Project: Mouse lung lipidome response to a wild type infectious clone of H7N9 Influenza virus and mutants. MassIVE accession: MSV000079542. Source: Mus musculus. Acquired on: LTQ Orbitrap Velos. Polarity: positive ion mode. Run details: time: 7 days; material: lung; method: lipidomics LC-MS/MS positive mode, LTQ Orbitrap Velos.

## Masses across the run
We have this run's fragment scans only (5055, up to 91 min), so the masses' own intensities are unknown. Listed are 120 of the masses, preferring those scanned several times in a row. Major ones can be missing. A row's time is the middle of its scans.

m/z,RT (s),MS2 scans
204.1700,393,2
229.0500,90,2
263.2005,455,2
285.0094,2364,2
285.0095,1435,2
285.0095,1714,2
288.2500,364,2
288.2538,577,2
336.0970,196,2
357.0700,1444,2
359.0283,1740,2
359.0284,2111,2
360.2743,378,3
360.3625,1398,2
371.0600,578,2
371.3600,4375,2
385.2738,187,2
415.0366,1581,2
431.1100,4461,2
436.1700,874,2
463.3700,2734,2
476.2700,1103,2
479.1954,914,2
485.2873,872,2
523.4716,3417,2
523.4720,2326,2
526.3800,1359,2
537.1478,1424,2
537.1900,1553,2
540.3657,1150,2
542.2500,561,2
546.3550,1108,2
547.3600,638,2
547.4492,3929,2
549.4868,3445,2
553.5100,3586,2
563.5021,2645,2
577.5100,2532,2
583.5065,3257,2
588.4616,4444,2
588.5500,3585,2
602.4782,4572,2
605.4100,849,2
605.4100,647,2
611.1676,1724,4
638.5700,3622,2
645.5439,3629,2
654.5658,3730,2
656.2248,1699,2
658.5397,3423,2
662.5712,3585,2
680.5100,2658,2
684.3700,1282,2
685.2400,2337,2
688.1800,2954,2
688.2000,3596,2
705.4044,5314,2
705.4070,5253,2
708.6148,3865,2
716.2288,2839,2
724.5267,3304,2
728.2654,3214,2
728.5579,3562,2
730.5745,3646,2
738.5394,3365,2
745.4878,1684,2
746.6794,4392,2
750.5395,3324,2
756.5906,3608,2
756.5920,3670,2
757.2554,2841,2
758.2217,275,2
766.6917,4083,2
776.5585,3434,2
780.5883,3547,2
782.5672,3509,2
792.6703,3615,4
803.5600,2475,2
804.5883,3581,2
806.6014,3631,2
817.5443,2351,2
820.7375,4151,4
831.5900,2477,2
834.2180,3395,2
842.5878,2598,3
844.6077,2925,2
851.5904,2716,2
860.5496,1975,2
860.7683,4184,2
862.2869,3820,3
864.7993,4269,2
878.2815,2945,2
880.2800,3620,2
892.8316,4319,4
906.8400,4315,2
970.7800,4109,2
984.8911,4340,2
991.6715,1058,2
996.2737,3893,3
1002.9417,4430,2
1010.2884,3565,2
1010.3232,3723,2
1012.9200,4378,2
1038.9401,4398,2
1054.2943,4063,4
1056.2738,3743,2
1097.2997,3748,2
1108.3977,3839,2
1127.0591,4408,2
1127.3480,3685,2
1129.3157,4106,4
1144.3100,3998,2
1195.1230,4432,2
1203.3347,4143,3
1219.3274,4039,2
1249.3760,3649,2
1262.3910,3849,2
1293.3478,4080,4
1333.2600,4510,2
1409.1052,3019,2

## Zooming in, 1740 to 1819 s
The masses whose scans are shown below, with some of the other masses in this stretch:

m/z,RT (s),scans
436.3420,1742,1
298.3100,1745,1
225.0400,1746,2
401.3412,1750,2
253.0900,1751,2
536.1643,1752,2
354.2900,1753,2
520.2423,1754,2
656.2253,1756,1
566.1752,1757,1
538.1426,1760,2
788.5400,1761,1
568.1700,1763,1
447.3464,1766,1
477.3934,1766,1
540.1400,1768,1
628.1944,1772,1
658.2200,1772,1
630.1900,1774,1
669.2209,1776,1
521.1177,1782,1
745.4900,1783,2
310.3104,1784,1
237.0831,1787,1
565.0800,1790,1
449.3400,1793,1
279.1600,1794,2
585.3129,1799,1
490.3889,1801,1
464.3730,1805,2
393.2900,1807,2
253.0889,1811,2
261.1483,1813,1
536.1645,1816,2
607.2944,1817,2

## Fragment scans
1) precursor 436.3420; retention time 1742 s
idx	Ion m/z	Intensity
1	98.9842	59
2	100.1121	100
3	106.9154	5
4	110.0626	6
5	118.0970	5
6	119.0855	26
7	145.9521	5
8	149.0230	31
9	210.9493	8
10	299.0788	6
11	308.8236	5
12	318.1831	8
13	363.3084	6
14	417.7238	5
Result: Low-mass fragments fit 119.0855 C9H11+, 100.1121 C6H14N+. Formula: undetermined. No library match.

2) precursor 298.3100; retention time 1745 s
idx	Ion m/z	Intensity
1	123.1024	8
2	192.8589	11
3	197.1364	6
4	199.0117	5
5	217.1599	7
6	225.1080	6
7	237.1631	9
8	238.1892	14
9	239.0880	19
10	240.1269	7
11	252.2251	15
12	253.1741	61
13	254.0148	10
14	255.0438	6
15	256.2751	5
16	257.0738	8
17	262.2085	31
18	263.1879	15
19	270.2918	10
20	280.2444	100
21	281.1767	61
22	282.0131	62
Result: Best ion formula, uncertain: C19H40NO+. Much of the strong signal is not assigned to this ion.

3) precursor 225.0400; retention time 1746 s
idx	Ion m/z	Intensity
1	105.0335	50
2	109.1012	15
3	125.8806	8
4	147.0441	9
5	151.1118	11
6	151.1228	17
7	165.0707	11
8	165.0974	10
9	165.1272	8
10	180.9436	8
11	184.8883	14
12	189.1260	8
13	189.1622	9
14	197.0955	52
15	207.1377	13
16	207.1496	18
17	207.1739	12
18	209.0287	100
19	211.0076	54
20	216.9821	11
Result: Formula: undetermined. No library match.

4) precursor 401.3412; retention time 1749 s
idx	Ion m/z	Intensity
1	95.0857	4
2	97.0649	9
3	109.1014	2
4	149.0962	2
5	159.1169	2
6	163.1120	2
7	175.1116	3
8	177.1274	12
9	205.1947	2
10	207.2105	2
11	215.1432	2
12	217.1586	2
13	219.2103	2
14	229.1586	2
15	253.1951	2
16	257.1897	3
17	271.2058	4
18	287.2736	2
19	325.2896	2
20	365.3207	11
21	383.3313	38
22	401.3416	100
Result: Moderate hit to 7-alpha-hydroxy-4-cholesten-3-one, CC(C)CCCC(C)C1CCC2C3C(O)CC4=CC(=O)CCC4(C)C3CCC12C; C27H44O2 as [M+H]+. The formula is firmer than the structure. Ambiguous: 7alpha-Hydroxy-4-cholesten-3-one (CC(C)CCCC(C)C1CCC2C3C(O)C=C4CC(=O)CCC4(C)C3CCC12C) fits too. (Steroids and steroid derivatives).
Peak formulas, by exact mass: 95.0857 C7H11+; 97.0649 C6H9O+; 109.1014 C8H13+; 149.0962 C10H13O+; 163.1120 C11H15O+; 175.1116 C12H15O+; 177.1274 C12H17O+; 205.1947 C15H25+ (loss of C12H20O2); 207.2105 C15H27+ (loss of C12H18O2); 217.1586 C15H21O+ (loss of C12H24O); 229.1586 C16H21O+ (loss of C11H24O); 257.1897 C18H25O+ (loss of C9H20O); 271.2058 C19H27O+ (loss of C8H18O); 287.2736 C21H35+ (loss of C6H10O2); 325.2896 C24H37+ (loss of C3H8O2); 365.3207 C27H41+ (loss of 2 H2O); 383.3313 C27H43O+ (loss of H2O); 401.3416 C27H45O2+ (precursor)

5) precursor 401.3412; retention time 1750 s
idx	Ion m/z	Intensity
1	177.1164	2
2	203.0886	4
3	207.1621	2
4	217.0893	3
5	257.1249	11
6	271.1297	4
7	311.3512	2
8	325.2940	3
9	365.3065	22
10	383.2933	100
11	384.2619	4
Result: Ion formula C27H45O2+; adduct and structure open. A better scan would help confirm this. Much of the strong signal is not assigned to this ion.

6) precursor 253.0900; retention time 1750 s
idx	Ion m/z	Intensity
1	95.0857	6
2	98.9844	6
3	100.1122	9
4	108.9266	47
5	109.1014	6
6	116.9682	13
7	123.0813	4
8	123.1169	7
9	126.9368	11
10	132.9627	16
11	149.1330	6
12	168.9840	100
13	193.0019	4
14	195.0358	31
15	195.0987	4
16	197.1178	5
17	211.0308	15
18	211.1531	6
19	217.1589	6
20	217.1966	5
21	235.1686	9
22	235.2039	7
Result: Low-mass fragments fit 149.1330 C11H17+, 123.1169 C9H15+, 109.1014 C8H13+, 95.0857 C7H11+. Formula: undetermined. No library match.

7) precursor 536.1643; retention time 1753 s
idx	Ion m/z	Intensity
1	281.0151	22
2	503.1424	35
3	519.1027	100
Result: Likely siloxane background ion. A better scan would help confirm this.

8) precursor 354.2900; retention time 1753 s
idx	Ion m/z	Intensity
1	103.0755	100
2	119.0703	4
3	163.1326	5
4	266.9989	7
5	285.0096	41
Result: Likely siloxane background ion.

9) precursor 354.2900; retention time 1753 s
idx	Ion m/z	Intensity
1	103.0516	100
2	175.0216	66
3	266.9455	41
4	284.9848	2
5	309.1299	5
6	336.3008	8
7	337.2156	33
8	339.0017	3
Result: Likely siloxane background ion. A better scan would help confirm this.

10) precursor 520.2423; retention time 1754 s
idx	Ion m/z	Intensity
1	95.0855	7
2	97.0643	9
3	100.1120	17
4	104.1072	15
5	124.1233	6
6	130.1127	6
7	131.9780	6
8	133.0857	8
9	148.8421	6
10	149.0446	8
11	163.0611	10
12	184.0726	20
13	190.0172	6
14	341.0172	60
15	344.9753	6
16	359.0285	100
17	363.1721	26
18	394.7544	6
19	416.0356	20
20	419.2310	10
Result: Likely siloxane background ion.

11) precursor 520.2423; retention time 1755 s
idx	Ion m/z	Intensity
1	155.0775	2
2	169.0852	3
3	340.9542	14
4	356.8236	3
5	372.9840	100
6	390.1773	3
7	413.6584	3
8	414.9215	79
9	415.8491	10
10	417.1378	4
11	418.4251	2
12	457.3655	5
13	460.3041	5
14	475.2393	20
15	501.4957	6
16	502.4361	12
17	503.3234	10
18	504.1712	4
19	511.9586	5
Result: Likely siloxane background ion. A better scan would help confirm this.

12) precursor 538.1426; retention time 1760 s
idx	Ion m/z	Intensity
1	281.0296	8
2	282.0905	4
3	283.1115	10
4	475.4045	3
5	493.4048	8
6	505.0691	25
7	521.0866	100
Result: Likely siloxane background ion. A better scan would help confirm this.

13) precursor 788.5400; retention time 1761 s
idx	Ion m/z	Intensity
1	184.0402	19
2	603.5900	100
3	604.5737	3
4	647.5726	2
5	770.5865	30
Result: Best ion formula, uncertain: C42H79NO10P+. A better scan would help confirm this.
Peak formulas, by exact mass: 184.0402 C11H6NO2+

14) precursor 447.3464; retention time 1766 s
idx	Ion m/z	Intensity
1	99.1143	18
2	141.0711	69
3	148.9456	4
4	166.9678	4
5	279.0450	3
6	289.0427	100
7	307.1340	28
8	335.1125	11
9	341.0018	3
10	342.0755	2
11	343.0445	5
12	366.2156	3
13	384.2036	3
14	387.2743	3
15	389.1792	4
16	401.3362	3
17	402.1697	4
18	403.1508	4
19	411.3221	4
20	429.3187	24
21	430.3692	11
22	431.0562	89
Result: Ion formula C28H47O4+; adduct and structure open. A better scan would help confirm this. Much of the strong signal is not assigned to this ion.

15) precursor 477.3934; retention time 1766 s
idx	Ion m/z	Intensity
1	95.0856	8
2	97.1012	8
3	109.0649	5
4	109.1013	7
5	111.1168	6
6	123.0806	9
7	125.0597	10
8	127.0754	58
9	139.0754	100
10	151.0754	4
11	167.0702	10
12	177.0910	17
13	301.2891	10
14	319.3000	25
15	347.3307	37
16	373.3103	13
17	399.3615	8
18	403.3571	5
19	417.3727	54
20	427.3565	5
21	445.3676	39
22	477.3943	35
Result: Ion formula C30H53O4+; adduct and structure open.
Peak formulas, by exact mass: 95.0856 C7H11+; 97.1012 C7H13+; 109.0649 C7H9O+; 109.1013 C8H13+; 111.1168 C8H15+; 123.0806 C8H11O+; 125.0597 C7H9O2+; 127.0754 C7H11O2+; 139.0754 C8H11O2+; 151.0754 C9H11O2+; 167.0702 C9H11O3+; 177.0910 C11H13O2+; 301.2891 C22H37+ (loss of C8H16O4); 319.3000 C22H39O+ (loss of C8H14O3); 347.3307 C24H43O+ (loss of C6H10O3); 373.3103 C25H41O2+ (loss of C5H12O2); 399.3615 C28H47O+ (loss of C2H6O3); 403.3571 C27H47O2+ (loss of C3H6O2); 417.3727 C28H49O2+ (loss of C2H4O2); 427.3565 C29H47O2+; 445.3676 C29H49O3+ (loss of CH4O); 477.3943 C30H53O4+ (precursor)

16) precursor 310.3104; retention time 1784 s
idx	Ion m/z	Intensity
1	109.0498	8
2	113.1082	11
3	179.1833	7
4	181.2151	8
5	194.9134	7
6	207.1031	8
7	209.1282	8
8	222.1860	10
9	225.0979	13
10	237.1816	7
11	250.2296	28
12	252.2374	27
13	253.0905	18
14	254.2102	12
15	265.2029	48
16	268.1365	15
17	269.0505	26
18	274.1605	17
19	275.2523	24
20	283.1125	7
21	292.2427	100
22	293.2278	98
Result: Formula: undetermined. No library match.

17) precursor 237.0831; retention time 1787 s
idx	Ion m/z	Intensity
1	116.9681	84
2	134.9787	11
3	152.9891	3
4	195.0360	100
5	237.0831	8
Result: Likely inorganic or metal-containing ion.

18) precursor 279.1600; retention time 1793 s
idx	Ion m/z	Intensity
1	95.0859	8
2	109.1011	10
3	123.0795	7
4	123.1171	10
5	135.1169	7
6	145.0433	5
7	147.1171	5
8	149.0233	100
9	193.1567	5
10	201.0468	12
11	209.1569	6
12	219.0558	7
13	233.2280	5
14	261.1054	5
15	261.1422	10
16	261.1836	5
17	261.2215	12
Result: Likely formula C16H22O4 ([M+H]+, ion C16H23O4+). Class: Benzene and substituted derivatives. A better scan would help confirm this.
Chance of each structure for C16H22O4 [M+H]+: Dibutyl phthalate, CCCCOC(=O)c1ccccc1C(=O)OCCCC (7%); Diisobutyl phthalate, CC(C)COC(=O)c1ccccc1C(=O)OCC(C)C (3%); other (90%)
Peak formulas, by exact mass: 95.0859 C7H11+ (loss of C9H12O4); 109.1011 C8H13+ (loss of C8H10O4); 123.1171 C9H15+ (loss of C7H8O4); 135.1169 C10H15+ (loss of C6H8O4); 147.1171 C11H15+ (loss of C5H8O4); 149.0233 C8H5O3+ (loss of C8H18O)

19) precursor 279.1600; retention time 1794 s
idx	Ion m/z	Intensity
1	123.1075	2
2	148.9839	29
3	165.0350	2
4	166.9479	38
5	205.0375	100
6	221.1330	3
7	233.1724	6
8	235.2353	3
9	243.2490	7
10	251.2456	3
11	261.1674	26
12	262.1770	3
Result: Best ion formula, uncertain: C16H23O4+. A better scan would help confirm this. Much of the strong signal is not assigned to this ion.

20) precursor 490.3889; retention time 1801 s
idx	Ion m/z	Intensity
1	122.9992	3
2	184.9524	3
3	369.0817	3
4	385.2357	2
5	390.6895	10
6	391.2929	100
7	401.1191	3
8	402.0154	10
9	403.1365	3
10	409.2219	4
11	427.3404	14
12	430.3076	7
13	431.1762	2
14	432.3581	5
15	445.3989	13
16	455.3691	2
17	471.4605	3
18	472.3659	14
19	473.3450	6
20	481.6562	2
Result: Best ion formula, uncertain: C30H52NO4+. Much of the strong signal is not assigned to this ion.

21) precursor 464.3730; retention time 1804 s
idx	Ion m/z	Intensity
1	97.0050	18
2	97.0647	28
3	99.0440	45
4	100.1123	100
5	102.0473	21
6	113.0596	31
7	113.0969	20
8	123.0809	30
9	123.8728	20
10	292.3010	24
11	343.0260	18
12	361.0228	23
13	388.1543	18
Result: Best ion formula, uncertain: C28H50NO4+.
Peak formulas, by exact mass: 97.0647 C6H9O+; 99.0440 C5H7O2+; 100.1123 C6H14N+; 102.0473 C8H6+•; 113.0596 C6H9O2+; 113.0969 C7H13O+; 123.0809 C8H11O+; 292.3010 C20H38N+ (loss of C8H12O4)

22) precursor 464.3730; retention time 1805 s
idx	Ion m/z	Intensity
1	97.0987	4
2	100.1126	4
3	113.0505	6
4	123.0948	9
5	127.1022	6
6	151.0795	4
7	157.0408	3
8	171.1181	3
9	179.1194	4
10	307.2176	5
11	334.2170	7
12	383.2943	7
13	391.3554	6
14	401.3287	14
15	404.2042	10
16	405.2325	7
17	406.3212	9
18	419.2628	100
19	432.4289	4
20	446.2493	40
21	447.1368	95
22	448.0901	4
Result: Best ion formula, uncertain: C28H50NO4+. A better scan would help confirm this. Much of the strong signal is not assigned to this ion.

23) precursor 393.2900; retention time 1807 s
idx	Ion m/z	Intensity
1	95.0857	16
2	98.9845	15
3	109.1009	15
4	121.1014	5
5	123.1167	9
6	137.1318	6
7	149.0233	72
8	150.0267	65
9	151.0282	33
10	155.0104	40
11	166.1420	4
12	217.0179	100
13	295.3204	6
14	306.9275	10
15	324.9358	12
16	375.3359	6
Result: Low-mass fragments fit 137.1318 C10H17+, 123.1167 C9H15+, 121.1014 C9H13+, 109.1009 C8H13+, 95.0857 C7H11+. Formula: undetermined. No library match.

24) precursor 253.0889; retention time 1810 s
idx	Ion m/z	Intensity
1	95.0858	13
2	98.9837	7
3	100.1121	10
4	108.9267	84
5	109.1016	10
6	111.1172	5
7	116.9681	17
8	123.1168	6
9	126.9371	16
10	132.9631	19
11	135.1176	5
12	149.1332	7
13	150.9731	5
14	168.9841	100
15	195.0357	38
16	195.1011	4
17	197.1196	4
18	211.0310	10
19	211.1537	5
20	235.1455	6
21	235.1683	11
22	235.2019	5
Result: Low-mass fragments fit 149.1332 C11H17+, 123.1168 C9H15+, 109.1016 C8H13+, 95.0858 C7H11+. Formula: undetermined. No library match.

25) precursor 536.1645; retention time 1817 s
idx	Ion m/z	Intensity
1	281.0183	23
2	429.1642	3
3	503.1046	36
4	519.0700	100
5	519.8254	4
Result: Likely siloxane background ion. A better scan would help confirm this.

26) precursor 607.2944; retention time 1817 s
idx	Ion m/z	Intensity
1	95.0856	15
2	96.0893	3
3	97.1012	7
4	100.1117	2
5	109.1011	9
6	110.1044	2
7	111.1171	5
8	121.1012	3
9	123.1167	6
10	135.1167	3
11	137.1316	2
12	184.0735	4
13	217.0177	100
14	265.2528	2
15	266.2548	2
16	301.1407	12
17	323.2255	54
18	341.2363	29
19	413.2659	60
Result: Low-mass fragments fit 123.1167 C9H15+, 109.1011 C8H13+, 97.1012 C7H13+, 95.0856 C7H11+. Formula: undetermined. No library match.

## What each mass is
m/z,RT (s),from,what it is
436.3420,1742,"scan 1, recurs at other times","unknown (perhaps background, or a peak's tail)"
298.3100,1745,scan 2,tentatively C19H40NO+ (the spectrum may be mixed)
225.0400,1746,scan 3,unknown
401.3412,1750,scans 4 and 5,"tentatively 7-alpha-hydroxy-4-cholesten-3-one or an isomer, C27H44O2 [M+H]+"
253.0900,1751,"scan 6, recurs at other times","unknown (perhaps background, or a peak's tail)"
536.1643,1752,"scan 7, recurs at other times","probably a siloxane background ion (perhaps background, or a peak's tail)"
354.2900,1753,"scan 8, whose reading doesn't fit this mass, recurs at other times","unknown (perhaps background, or a peak's tail)"
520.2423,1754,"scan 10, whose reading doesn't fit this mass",unknown
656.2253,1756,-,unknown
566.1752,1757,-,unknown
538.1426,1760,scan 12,probably a siloxane background ion
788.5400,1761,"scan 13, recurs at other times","tentatively C42H79NO10P+ (perhaps background, or a peak's tail)"
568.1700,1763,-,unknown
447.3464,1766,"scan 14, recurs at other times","probably C28H47O4+ (the spectrum may be mixed) (perhaps background, or a peak's tail)"
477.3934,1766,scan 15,C30H53O4+
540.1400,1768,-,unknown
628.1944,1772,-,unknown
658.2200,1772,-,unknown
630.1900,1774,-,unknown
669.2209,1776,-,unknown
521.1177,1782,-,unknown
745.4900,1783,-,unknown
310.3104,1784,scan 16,unknown
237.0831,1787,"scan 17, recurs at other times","probably an inorganic or metal-containing ion (perhaps background, or a peak's tail)"
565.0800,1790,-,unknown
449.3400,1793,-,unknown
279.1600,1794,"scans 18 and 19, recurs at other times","probably C16H22O4 [M+H]+ (perhaps background, or a peak's tail)"
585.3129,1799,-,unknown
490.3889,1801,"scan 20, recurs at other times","tentatively C30H52NO4+ (the spectrum may be mixed) (perhaps background, or a peak's tail)"
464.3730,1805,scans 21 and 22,tentatively C28H50NO4+
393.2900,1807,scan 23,unknown
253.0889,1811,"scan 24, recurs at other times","unknown (perhaps background, or a peak's tail)"
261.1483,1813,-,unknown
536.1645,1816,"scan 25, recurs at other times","probably a siloxane background ion (perhaps background, or a peak's tail)"
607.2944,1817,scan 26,unknown